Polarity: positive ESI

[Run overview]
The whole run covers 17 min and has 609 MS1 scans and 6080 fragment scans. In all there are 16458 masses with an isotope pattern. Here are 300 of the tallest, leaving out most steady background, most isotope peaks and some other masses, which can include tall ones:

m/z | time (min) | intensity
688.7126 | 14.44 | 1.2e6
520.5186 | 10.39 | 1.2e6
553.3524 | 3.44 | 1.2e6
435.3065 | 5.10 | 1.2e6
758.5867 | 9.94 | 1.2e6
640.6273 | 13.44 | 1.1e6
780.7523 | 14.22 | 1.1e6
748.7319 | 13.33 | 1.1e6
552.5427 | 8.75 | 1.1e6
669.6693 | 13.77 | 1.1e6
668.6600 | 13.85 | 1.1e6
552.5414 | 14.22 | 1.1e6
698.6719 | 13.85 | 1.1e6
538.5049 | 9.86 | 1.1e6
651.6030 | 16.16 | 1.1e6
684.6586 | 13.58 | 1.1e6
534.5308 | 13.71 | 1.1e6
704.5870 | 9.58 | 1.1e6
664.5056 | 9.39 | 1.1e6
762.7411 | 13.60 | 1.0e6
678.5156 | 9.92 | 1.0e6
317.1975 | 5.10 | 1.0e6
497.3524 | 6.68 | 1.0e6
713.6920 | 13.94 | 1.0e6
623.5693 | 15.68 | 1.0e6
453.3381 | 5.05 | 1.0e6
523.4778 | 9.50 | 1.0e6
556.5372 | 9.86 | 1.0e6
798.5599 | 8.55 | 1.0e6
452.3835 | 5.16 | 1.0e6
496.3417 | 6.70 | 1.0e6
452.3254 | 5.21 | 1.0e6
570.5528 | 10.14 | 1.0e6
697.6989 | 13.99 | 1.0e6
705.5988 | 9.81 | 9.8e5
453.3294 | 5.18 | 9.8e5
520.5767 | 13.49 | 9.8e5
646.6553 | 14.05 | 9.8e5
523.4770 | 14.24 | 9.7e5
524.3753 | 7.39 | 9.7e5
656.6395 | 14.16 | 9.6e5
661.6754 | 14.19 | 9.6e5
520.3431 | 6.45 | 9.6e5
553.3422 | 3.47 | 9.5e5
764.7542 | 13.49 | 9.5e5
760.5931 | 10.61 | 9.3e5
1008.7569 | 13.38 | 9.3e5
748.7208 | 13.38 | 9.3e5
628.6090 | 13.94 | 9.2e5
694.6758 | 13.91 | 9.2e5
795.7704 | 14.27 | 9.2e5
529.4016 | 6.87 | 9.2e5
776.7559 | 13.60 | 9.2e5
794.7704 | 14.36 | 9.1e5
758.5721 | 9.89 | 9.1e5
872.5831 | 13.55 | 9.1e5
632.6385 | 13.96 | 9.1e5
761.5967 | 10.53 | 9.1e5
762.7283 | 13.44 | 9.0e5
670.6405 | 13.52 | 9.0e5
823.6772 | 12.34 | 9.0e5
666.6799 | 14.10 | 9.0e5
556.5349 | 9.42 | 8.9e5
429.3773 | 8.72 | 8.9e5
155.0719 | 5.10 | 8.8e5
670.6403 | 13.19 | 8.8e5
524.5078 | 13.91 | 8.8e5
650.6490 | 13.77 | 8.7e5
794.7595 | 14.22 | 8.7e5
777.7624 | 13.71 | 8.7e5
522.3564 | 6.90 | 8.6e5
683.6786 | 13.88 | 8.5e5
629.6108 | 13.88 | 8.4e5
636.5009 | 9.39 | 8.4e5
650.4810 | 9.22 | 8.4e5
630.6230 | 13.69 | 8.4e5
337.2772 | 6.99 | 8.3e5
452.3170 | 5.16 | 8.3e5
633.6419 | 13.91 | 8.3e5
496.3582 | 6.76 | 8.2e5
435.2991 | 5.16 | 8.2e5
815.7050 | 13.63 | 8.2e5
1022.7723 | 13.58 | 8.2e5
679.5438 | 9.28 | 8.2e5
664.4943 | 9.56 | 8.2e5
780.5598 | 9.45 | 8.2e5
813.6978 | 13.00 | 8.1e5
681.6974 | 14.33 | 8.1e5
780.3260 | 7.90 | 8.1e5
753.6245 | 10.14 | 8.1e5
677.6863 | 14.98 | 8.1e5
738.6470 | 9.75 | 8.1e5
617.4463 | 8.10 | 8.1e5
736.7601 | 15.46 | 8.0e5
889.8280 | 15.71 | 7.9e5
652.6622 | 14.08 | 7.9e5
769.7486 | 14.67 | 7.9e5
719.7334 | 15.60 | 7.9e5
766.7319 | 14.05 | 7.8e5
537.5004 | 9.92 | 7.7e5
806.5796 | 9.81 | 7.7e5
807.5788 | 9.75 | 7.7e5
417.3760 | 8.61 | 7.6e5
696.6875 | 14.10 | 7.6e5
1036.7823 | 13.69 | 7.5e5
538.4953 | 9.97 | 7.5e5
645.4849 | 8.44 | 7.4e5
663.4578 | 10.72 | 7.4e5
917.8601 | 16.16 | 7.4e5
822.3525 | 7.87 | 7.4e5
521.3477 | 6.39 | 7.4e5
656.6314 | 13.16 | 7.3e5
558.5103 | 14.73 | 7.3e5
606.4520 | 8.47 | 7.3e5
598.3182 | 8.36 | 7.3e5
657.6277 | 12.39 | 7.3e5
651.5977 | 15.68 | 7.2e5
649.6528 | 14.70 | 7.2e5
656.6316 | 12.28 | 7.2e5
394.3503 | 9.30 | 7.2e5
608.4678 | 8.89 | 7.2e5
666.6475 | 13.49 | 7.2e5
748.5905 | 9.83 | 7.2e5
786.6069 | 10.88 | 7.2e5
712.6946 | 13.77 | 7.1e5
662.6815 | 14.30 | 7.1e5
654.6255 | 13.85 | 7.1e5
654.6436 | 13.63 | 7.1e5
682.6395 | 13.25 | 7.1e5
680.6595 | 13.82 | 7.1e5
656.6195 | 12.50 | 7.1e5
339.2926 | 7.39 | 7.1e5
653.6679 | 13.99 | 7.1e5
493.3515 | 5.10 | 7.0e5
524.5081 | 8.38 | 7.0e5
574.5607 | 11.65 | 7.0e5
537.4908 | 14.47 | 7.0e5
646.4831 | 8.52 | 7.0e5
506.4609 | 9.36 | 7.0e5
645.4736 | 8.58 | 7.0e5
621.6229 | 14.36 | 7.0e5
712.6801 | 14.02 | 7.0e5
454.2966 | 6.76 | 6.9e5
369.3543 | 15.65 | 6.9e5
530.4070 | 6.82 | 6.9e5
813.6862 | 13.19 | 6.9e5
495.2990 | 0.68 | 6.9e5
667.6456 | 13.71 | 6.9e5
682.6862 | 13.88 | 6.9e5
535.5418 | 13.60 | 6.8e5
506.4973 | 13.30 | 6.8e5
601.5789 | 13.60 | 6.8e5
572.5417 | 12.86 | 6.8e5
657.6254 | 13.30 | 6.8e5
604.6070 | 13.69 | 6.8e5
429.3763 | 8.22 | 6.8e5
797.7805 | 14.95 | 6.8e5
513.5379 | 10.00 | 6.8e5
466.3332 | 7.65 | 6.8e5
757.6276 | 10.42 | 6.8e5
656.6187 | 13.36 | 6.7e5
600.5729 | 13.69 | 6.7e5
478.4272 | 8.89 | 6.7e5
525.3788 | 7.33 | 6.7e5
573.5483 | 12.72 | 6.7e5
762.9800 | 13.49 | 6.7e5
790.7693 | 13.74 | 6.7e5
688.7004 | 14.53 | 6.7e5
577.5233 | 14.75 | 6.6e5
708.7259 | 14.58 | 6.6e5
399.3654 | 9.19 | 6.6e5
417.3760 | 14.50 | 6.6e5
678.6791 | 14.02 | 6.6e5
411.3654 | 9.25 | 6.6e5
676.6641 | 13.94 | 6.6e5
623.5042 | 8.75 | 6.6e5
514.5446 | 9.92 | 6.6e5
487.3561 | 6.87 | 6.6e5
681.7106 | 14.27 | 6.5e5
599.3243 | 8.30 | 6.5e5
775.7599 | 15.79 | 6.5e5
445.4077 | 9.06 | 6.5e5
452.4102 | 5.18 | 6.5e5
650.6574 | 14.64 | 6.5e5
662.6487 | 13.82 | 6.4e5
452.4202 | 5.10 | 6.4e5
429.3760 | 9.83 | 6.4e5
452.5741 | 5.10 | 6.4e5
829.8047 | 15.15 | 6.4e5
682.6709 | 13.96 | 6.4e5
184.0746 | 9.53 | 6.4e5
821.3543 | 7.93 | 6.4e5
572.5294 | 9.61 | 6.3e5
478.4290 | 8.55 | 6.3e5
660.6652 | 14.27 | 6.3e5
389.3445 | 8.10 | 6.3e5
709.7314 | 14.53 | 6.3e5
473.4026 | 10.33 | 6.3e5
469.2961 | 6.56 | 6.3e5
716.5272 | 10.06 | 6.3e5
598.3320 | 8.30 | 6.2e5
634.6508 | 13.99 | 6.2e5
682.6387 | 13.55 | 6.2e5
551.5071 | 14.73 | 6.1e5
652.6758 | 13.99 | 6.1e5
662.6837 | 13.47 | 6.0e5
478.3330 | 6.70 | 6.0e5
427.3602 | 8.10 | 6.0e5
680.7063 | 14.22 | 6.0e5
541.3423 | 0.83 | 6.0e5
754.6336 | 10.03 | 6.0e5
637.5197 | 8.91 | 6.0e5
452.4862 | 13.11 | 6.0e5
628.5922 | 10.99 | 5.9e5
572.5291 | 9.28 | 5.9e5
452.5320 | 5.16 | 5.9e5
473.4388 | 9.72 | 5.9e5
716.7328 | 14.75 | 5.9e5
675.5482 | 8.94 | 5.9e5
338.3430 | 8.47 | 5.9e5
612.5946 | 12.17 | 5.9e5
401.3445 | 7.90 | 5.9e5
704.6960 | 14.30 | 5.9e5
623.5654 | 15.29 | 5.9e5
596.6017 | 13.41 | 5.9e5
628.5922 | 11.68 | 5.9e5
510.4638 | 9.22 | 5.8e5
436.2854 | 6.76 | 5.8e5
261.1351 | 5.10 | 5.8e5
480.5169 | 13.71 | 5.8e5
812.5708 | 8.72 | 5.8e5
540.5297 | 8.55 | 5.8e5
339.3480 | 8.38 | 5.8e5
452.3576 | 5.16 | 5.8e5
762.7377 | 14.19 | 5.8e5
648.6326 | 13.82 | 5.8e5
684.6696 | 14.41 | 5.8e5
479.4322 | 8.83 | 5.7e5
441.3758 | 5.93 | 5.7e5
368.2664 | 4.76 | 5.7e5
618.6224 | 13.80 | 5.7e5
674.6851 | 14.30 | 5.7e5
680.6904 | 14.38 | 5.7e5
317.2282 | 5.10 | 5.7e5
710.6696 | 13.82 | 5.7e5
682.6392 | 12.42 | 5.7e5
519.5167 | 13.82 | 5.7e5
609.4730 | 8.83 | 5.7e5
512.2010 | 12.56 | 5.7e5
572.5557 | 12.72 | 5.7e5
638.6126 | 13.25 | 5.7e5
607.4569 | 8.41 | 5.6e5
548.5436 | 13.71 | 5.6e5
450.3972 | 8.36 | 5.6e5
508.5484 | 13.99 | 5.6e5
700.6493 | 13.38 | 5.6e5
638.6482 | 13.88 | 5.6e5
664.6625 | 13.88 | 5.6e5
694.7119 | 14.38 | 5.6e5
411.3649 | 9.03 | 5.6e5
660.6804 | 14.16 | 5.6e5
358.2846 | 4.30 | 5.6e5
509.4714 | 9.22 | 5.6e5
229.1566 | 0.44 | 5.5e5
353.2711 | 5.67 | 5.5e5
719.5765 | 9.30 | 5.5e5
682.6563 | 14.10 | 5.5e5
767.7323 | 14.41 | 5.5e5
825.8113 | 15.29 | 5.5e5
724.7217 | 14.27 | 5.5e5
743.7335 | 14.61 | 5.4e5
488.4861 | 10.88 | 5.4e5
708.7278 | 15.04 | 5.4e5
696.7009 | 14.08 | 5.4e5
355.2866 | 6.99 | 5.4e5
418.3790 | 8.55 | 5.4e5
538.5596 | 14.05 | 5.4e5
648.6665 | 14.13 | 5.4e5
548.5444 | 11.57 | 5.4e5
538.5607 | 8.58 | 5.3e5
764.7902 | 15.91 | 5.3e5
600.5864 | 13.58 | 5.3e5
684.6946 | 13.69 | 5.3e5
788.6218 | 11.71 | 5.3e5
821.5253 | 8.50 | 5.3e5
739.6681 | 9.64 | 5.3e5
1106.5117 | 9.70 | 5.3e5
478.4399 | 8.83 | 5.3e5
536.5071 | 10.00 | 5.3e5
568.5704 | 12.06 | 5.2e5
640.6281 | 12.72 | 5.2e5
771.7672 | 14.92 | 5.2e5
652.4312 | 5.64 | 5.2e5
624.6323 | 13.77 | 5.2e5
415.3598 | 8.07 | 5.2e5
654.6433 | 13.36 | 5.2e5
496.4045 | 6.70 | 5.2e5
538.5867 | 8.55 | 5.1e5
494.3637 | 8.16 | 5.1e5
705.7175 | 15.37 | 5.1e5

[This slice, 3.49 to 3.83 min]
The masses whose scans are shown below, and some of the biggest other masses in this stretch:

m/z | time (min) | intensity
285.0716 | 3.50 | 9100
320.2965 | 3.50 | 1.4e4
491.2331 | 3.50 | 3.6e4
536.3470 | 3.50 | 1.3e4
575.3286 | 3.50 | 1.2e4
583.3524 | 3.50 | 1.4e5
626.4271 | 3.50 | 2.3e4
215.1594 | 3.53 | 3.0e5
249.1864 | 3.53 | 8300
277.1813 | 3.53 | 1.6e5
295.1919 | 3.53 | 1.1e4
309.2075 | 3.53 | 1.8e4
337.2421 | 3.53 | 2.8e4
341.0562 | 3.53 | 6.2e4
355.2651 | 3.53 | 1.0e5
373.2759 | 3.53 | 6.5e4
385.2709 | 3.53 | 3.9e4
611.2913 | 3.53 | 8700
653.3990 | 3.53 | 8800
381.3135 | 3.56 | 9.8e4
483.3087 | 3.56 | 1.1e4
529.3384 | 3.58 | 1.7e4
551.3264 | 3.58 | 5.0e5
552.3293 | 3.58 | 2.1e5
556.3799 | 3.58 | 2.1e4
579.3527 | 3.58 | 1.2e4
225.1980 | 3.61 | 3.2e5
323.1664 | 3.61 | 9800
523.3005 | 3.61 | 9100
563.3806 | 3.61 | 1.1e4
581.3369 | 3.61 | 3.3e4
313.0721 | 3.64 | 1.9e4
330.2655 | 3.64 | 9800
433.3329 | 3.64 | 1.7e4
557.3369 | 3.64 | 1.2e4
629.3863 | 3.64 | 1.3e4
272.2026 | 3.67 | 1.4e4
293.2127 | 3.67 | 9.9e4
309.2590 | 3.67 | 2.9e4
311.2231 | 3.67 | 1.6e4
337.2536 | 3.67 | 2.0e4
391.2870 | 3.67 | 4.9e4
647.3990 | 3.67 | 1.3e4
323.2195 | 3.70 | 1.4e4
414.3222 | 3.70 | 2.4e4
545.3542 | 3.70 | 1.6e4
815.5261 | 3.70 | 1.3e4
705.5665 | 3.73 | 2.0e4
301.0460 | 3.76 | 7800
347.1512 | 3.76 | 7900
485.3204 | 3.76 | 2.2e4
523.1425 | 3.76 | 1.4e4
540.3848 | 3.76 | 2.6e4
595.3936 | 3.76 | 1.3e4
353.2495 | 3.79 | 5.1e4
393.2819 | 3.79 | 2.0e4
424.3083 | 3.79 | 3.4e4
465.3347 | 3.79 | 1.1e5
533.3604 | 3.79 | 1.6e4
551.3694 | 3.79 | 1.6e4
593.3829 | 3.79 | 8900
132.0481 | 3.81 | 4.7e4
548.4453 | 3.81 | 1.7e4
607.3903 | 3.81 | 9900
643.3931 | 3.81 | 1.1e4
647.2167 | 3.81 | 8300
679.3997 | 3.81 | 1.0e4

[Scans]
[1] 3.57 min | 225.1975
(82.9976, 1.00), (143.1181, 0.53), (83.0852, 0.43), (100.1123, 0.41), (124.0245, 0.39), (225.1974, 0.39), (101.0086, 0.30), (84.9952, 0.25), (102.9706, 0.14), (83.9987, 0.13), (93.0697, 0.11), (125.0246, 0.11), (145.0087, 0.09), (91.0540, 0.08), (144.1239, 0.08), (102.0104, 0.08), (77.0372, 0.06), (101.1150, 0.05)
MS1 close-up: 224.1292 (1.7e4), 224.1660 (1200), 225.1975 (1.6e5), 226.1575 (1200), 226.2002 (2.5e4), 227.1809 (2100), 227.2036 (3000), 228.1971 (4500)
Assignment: Ion formula probably C13H25N2O+. This spectrum alone may not be enough to confirm it. Some main peaks are unassigned, so the spectrum may be mixed.

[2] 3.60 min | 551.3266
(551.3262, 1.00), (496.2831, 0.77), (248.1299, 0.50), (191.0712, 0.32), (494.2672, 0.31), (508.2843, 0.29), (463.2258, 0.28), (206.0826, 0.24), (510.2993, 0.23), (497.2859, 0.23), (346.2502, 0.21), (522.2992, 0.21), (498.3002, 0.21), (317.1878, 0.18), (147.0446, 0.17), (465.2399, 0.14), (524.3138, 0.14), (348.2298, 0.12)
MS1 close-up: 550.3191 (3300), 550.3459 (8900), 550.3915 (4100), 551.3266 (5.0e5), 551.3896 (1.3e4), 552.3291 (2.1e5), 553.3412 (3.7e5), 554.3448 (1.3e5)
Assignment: Losses from the precursor: HCN to 524.3138. Candidate ion formulas, none certain: C31H43N4O5+, score 0.20. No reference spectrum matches.

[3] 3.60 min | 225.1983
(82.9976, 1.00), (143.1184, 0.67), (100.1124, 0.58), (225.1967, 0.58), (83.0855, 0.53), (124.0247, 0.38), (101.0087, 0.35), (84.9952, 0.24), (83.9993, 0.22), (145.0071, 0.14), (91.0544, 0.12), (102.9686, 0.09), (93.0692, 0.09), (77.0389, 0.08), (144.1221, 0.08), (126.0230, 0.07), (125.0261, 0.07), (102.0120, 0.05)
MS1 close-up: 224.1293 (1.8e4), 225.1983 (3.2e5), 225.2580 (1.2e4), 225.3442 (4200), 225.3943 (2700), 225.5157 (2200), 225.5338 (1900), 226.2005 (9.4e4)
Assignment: Ion formula probably C13H25N2O+. This spectrum alone may not be enough to confirm it.

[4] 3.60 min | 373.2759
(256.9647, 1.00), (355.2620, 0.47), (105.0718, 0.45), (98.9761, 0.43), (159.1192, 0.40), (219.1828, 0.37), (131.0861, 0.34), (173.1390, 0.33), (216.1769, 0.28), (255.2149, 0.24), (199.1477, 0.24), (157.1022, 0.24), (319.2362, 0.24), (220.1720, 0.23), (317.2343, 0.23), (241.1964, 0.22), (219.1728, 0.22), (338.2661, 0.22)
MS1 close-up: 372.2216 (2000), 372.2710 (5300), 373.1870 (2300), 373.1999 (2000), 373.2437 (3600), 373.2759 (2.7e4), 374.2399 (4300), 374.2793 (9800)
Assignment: Ion formula probably C24H37O3+. Some main peaks are unassigned, so the spectrum may be mixed.

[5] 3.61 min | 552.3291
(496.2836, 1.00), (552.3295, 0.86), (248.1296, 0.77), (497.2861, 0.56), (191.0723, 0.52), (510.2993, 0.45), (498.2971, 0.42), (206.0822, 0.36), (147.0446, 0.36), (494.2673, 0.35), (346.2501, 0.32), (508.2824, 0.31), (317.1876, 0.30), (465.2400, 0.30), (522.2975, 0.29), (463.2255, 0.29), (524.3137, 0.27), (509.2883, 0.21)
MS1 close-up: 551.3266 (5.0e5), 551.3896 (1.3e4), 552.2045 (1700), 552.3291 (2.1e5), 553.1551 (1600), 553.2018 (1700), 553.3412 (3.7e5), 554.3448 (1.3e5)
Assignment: Losses from the precursor: 3 H2O to 498.2971. No formula scored well. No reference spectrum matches.

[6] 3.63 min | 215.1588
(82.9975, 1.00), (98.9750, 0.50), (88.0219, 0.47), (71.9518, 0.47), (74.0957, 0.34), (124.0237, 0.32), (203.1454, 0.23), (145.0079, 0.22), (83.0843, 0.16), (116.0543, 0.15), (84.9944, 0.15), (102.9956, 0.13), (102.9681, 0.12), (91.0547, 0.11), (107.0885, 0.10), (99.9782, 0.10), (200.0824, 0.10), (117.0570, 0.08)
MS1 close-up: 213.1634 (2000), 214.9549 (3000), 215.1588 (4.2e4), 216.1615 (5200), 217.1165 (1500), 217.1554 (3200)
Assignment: Ion formula C11H23N2S+; adduct and structure open. This scan alone may not settle the call. Some main peaks are unassigned, so the spectrum may be mixed.

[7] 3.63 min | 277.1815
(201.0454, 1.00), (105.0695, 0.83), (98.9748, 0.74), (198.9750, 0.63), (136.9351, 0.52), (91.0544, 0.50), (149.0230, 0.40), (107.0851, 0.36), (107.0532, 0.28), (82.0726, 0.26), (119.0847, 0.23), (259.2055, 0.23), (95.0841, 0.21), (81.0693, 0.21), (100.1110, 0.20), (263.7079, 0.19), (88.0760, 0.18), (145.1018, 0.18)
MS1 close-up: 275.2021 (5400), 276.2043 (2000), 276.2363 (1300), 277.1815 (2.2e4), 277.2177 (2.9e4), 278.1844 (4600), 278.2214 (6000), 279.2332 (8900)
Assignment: Small ions: 145.1018 C11H13+, 91.0544 C7H7+. No formula scored well. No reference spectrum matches. The spectrum may be mixed.

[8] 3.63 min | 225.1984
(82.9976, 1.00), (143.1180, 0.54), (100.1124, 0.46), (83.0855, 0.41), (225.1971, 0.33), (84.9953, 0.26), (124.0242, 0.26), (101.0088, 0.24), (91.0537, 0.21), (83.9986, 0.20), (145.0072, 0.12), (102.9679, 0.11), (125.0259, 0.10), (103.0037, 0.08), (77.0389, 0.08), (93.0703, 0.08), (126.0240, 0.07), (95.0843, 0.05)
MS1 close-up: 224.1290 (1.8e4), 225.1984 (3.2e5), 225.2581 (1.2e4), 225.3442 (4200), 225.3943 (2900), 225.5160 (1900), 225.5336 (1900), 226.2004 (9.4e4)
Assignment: Ion formula probably C13H25N2O+. This spectrum alone may not be enough to confirm it. Some main peaks are unassigned, so the spectrum may be mixed.

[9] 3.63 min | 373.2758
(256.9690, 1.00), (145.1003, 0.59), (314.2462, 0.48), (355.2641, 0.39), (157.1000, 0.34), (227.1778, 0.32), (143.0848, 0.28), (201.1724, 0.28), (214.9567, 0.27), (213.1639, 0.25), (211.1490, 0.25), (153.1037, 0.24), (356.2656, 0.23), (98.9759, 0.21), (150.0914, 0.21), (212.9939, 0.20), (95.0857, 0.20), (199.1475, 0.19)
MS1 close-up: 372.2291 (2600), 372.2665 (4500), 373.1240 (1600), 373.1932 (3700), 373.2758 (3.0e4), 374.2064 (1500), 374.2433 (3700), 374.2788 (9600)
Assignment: Ion formula probably C24H37O3+. This scan alone may not settle the call. Some main peaks are unassigned, so the spectrum may be mixed.

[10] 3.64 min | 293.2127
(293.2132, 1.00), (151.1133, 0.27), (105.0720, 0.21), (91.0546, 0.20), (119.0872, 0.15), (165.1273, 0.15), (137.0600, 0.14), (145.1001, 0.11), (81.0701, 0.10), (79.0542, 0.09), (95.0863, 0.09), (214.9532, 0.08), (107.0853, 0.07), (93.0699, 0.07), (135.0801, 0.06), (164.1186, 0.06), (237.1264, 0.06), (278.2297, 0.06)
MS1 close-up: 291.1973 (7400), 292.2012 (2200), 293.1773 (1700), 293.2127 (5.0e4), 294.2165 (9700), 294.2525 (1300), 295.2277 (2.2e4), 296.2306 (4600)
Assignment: Ion formula C18H29O3+; adduct and structure open.

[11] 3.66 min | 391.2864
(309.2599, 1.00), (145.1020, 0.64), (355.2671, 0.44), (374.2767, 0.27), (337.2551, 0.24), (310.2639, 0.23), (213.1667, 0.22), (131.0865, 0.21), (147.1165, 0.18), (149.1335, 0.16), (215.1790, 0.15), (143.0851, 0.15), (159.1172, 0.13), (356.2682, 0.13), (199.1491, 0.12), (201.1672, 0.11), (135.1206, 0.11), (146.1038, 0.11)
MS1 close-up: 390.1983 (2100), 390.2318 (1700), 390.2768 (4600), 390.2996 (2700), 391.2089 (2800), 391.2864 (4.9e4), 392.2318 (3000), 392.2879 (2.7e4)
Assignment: Tentatively 12-Ketolithocholic acid, CC(CCC(=O)O)C1CCC2C3CCC4CC(O)CCC4(C)C3CC(=O)C12C (C24H38O4, [M+H]+). (p = 0.61). Likely class: Steroids and steroid derivatives.
Ranked candidates for C24H38O4 [M+H]+:
61% 12-Ketolithocholic acid, CC(CCC(=O)O)C1CCC2C3CCC4CC(O)CCC4(C)C3CC(=O)C12C
4% 3beta-Hydroxy-11-oxo-5beta-cholan-24-oic Acid, CC(CCC(=O)O)C1CCC2C3CCC4CC(O)CCC4(C)C3C(=O)CC12C
4% 7beta-Hydroxy-12-oxo-5beta-cholan-24-oic Acid, CC(CCC(=O)O)C1CCC2C3C(O)CC4CCCCC4(C)C3CC(=O)C12C
3% 3a,7k-chenodeoxy-cholic-acid, CC(CCC(=O)O)C1CCC2C3C(=O)CC4CC(O)CCC4(C)C3CCC12C
28% not listed
Fragment ions:
337.2551 C24H33O+
309.2599 C23H33+
215.1790 C16H23+
199.1491 C15H19+
159.1172 C12H15+
149.1335 C11H17+
147.1165 C11H15+
145.1020 C11H13+
143.0851 C11H11+
131.0865 C10H11+

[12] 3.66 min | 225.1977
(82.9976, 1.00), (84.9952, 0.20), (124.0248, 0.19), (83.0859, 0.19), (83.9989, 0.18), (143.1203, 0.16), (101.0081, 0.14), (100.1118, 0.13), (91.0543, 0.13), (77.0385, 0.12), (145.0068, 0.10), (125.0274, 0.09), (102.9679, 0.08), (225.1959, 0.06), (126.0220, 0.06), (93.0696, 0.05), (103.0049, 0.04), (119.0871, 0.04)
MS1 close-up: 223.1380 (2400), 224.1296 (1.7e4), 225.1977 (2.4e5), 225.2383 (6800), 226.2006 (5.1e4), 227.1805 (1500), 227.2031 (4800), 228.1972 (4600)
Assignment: Ion formula probably C13H25N2O+. This spectrum alone may not be enough to confirm it. Some main peaks are unassigned, so the spectrum may be mixed.

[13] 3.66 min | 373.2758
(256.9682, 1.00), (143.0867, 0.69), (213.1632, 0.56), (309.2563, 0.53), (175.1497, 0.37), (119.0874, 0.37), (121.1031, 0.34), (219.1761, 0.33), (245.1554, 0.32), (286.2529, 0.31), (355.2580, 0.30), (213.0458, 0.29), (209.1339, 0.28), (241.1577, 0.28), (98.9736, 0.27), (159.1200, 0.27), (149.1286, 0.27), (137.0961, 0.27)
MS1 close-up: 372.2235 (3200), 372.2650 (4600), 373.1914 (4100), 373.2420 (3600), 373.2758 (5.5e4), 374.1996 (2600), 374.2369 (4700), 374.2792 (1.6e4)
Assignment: Ion formula probably C24H37O3+.

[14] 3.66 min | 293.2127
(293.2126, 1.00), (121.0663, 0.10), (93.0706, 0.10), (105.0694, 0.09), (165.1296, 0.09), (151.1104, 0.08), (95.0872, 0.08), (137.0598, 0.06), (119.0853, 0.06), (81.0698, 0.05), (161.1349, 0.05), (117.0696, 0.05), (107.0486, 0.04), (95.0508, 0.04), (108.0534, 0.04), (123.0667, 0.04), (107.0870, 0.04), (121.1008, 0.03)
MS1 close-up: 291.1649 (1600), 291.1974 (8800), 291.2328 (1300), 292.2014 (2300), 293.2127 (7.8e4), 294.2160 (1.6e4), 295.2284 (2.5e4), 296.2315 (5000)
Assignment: Ion formula probably C18H29O3+.

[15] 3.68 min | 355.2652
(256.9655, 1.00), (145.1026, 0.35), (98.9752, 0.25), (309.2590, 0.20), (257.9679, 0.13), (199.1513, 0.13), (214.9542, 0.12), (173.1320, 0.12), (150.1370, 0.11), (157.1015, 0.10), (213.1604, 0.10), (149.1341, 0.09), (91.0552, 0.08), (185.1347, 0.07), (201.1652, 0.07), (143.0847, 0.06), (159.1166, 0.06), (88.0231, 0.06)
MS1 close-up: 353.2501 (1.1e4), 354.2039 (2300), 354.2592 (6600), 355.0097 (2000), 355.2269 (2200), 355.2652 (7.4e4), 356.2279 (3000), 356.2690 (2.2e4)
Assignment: Ion formula probably C24H35O2+. Some main peaks are unassigned, so the spectrum may be mixed.

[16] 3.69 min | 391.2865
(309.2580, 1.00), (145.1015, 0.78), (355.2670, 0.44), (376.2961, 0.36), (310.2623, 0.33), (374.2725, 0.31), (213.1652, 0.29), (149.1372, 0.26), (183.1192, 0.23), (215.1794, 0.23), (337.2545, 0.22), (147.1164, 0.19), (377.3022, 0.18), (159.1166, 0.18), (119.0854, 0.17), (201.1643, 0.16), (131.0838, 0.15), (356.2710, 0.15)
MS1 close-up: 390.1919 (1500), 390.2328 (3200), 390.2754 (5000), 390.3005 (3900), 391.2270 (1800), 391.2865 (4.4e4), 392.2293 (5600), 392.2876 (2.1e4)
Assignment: Ion formula C24H39O4+; adduct and structure open. (p = 1.00). Likely class: Steroids and steroid derivatives.
Ranked candidates for C24H38O4 [M+H]+:
26% 12-Ketolithocholic acid, CC(CCC(=O)O)C1CCC2C3CCC4CC(O)CCC4(C)C3CC(=O)C12C
4% Apocholic acid, CC(CCC(=O)O)C1CCC2=C3CCC4CC(O)CCC4(C)C3CC(O)C21C
70% not listed
Fragment ions:
337.2545 C24H33O+
309.2580 C23H33+
215.1794 C16H23+
213.1652 C16H21+
201.1643 C15H21+
159.1166 C12H15+
147.1164 C11H15+
145.1015 C11H13+
119.0854 C9H11+

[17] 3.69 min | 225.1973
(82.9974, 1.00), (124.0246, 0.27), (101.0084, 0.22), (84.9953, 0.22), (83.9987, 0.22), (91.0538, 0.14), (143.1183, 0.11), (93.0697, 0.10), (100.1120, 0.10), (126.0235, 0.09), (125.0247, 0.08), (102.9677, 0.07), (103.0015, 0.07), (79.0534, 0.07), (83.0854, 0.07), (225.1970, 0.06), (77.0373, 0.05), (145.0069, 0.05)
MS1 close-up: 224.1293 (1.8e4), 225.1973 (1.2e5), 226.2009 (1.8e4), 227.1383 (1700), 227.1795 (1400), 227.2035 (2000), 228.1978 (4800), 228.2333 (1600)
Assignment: Ion formula probably C13H25N2O+. This spectrum alone may not be enough to confirm it. Some main peaks are unassigned, so the spectrum may be mixed.

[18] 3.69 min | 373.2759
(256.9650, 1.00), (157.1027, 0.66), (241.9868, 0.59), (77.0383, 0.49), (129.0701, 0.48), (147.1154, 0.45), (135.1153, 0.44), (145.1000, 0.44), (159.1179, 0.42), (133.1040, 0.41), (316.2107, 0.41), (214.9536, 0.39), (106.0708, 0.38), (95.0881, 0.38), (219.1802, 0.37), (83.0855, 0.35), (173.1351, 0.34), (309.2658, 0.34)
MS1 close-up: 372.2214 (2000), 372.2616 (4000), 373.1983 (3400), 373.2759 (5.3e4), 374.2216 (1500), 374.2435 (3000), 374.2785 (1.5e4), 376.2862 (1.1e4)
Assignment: Ion formula probably C24H37O3+. Some main peaks are unassigned, so the spectrum may be mixed.

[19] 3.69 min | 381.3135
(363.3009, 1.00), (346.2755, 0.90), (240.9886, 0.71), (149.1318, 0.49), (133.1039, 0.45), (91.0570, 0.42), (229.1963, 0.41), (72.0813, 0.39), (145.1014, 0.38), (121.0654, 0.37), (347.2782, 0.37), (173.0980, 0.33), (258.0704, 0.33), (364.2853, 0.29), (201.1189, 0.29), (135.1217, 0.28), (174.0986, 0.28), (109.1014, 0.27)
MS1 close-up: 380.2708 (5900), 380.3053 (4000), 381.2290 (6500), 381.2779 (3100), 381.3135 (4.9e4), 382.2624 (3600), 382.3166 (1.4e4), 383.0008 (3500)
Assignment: Ion formula probably C22H41N2O3+.

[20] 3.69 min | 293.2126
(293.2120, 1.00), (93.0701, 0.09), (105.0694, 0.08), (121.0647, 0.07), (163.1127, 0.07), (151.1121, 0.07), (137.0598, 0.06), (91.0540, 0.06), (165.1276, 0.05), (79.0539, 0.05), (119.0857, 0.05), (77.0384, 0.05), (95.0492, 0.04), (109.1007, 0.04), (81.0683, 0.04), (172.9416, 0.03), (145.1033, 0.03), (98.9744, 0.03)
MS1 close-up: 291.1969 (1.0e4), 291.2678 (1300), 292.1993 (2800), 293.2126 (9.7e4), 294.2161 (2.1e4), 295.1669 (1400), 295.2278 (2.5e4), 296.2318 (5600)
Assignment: Ion formula C18H29O3+; adduct and structure open. (p = 0.99).
Fragment ions:
293.2120 C18H29O3+ precursor
165.1276 C11H17O+
163.1127 C11H15O+
151.1121 C10H15O+
137.0598 C8H9O2+
121.0647 C8H9O+
119.0857 C9H11+
109.1007 C8H13+
105.0694 C8H9+
95.0492 C6H7O+
93.0701 C7H9+
91.0540 C7H7+
79.0539 C6H7+
77.0384 C6H5+

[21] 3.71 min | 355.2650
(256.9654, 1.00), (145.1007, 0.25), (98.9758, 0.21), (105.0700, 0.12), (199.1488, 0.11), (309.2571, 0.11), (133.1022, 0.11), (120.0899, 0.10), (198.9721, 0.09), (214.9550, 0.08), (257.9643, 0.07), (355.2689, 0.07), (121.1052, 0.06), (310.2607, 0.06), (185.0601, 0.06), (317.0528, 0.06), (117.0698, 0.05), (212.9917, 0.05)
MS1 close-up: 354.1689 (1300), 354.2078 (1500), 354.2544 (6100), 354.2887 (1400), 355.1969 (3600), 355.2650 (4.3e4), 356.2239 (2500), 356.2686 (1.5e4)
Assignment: Ion formula probably C24H35O2+. Some main peaks are unassigned, so the spectrum may be mixed.

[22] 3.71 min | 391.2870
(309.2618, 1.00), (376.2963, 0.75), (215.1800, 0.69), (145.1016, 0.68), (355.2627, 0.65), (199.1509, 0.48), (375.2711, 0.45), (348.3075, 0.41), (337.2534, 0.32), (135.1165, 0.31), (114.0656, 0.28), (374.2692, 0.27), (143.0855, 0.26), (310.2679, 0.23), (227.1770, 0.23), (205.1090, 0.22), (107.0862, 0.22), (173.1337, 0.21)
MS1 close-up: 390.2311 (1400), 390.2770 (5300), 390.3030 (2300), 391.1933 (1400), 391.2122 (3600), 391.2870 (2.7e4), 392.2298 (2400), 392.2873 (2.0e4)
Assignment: Losses from the precursor: 3 H2O to 337.2534. Small ions: 173.1337 C13H17+, 145.1016 C11H13+, 143.0855 C11H11+, 114.0656 C4H8N3O+, 107.0862 C8H11+. No formula scored well. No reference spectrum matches.

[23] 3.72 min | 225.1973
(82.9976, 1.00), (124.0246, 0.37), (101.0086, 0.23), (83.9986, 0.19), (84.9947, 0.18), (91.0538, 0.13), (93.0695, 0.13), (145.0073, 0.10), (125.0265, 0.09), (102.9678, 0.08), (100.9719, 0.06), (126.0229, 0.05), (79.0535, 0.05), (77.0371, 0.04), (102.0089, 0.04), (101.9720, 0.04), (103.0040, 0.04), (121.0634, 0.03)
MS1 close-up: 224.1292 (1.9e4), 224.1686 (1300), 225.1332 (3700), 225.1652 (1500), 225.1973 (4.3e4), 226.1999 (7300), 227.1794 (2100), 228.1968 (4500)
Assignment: Small ions: 93.0695 C7H9+. No formula scored well. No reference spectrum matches.

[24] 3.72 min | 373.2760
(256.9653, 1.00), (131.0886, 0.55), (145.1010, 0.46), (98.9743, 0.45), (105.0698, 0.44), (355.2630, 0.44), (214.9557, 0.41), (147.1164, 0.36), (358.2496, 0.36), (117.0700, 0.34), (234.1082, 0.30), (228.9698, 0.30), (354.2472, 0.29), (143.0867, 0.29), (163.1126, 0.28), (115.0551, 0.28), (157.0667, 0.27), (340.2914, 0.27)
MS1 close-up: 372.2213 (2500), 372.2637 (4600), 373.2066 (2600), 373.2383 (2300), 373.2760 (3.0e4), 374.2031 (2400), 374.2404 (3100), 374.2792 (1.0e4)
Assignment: Ion formula C24H37O3+; adduct and structure open. Some main peaks are unassigned, so the spectrum may be mixed.

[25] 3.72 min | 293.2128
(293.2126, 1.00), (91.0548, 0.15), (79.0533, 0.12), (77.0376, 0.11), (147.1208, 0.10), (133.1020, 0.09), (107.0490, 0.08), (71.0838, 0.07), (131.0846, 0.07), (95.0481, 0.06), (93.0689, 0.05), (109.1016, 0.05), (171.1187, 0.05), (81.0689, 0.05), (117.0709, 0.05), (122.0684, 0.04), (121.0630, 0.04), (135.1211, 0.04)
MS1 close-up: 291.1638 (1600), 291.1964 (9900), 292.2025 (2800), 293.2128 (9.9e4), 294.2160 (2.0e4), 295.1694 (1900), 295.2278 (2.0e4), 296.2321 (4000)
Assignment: Ion formula probably C18H29O3+. This scan alone may not settle the call.

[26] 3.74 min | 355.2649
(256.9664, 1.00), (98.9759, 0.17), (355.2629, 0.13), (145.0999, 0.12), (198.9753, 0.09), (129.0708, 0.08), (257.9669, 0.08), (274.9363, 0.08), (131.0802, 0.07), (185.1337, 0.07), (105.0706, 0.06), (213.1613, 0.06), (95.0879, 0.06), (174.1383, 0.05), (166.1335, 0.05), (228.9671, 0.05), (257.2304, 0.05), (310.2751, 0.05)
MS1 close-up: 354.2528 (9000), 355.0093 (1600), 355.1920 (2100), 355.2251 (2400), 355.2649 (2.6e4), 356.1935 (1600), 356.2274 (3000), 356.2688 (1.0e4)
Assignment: Ion formula probably C24H35O2+. This scan alone may not settle the call. Some main peaks are unassigned, so the spectrum may be mixed.

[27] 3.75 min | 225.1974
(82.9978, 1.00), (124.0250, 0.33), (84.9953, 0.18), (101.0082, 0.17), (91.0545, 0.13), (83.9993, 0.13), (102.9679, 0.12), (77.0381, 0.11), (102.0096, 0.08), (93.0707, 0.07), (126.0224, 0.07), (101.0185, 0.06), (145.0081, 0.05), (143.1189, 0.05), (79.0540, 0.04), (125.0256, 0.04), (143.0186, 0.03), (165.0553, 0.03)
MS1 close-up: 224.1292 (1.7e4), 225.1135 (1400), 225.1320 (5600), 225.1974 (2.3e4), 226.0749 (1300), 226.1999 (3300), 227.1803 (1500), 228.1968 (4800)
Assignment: Small ions: 93.0707 C7H9+. No formula scored well. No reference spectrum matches.

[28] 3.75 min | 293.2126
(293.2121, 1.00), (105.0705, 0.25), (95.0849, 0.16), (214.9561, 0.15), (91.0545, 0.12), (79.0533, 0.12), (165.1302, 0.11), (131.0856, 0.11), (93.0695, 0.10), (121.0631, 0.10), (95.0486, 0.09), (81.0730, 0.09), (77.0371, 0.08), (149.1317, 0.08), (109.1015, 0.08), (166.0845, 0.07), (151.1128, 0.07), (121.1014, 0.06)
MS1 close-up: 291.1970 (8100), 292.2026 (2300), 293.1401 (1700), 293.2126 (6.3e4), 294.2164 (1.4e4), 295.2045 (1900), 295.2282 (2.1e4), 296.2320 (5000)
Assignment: Ion formula C18H29O3+; adduct and structure open.

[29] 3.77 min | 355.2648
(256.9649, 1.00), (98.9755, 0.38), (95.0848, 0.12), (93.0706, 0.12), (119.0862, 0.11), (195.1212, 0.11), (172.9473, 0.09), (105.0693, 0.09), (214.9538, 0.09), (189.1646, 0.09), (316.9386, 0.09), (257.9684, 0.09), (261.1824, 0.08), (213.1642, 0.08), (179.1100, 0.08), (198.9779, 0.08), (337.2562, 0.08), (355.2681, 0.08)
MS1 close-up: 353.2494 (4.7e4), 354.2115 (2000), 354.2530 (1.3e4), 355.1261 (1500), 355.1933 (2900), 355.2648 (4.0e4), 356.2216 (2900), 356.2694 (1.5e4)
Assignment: Ion formula probably C24H35O2+. Some main peaks are unassigned, so the spectrum may be mixed.

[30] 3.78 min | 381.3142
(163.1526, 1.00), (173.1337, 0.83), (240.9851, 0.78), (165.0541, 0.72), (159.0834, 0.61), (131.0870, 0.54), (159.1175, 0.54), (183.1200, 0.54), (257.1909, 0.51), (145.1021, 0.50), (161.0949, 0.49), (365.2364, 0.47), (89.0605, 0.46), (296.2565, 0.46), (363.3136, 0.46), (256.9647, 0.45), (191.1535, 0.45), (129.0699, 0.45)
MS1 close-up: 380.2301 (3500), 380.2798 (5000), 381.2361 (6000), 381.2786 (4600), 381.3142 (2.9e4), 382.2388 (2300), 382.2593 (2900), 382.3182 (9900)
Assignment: Ion formula probably C22H41N2O3+. This scan alone may not settle the call. Some main peaks are unassigned, so the spectrum may be mixed.

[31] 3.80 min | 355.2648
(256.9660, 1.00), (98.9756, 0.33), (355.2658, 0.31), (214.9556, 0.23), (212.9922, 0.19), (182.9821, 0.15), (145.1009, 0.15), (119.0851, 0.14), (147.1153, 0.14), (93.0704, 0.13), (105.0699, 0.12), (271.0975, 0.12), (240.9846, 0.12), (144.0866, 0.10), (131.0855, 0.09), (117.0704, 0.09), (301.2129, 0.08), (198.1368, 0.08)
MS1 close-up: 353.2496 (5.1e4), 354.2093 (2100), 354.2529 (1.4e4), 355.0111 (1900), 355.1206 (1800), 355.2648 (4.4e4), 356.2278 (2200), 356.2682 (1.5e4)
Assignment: Ion formula probably C24H35O2+. This scan alone may not settle the call. Some main peaks are unassigned, so the spectrum may be mixed.

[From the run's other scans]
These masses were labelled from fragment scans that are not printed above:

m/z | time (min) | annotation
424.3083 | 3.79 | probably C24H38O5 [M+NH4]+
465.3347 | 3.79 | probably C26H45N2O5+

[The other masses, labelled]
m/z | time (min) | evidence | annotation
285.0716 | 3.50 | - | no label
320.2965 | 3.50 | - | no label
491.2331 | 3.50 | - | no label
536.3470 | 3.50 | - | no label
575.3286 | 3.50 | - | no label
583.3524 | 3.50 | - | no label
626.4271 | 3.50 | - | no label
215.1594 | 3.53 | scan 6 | probably C11H23N2S+ (the spectrum may be mixed)
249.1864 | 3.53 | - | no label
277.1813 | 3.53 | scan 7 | no label
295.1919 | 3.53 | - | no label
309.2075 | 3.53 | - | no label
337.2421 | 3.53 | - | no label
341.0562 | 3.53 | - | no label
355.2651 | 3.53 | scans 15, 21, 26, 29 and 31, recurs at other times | tentatively C24H35O2+ (the spectrum may be mixed) (perhaps background, or a peak's tail)
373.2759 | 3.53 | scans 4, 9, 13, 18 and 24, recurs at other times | tentatively C24H37O3+ (the spectrum may be mixed) (perhaps background, or a peak's tail)
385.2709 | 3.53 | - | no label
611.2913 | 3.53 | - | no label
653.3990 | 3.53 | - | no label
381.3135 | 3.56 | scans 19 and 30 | tentatively C22H41N2O3+
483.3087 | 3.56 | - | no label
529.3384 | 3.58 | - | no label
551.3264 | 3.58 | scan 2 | no label
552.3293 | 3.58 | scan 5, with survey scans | probably an isotope peak of 551.3264
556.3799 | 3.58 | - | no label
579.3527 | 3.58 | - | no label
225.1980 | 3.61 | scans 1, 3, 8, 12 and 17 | tentatively C13H25N2O+ (the spectrum may be mixed)
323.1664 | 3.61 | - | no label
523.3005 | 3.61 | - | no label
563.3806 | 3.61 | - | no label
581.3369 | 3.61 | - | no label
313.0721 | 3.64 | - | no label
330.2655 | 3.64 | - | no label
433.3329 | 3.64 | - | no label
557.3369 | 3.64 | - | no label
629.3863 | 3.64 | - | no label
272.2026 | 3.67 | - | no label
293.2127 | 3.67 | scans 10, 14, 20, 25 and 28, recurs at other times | probably C18H29O3+ (perhaps background, or a peak's tail)
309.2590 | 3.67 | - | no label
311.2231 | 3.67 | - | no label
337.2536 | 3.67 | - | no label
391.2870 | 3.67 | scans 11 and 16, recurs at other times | tentatively 12-Ketolithocholic acid, C24H38O4 [M+H]+ (perhaps background, or a peak's tail)
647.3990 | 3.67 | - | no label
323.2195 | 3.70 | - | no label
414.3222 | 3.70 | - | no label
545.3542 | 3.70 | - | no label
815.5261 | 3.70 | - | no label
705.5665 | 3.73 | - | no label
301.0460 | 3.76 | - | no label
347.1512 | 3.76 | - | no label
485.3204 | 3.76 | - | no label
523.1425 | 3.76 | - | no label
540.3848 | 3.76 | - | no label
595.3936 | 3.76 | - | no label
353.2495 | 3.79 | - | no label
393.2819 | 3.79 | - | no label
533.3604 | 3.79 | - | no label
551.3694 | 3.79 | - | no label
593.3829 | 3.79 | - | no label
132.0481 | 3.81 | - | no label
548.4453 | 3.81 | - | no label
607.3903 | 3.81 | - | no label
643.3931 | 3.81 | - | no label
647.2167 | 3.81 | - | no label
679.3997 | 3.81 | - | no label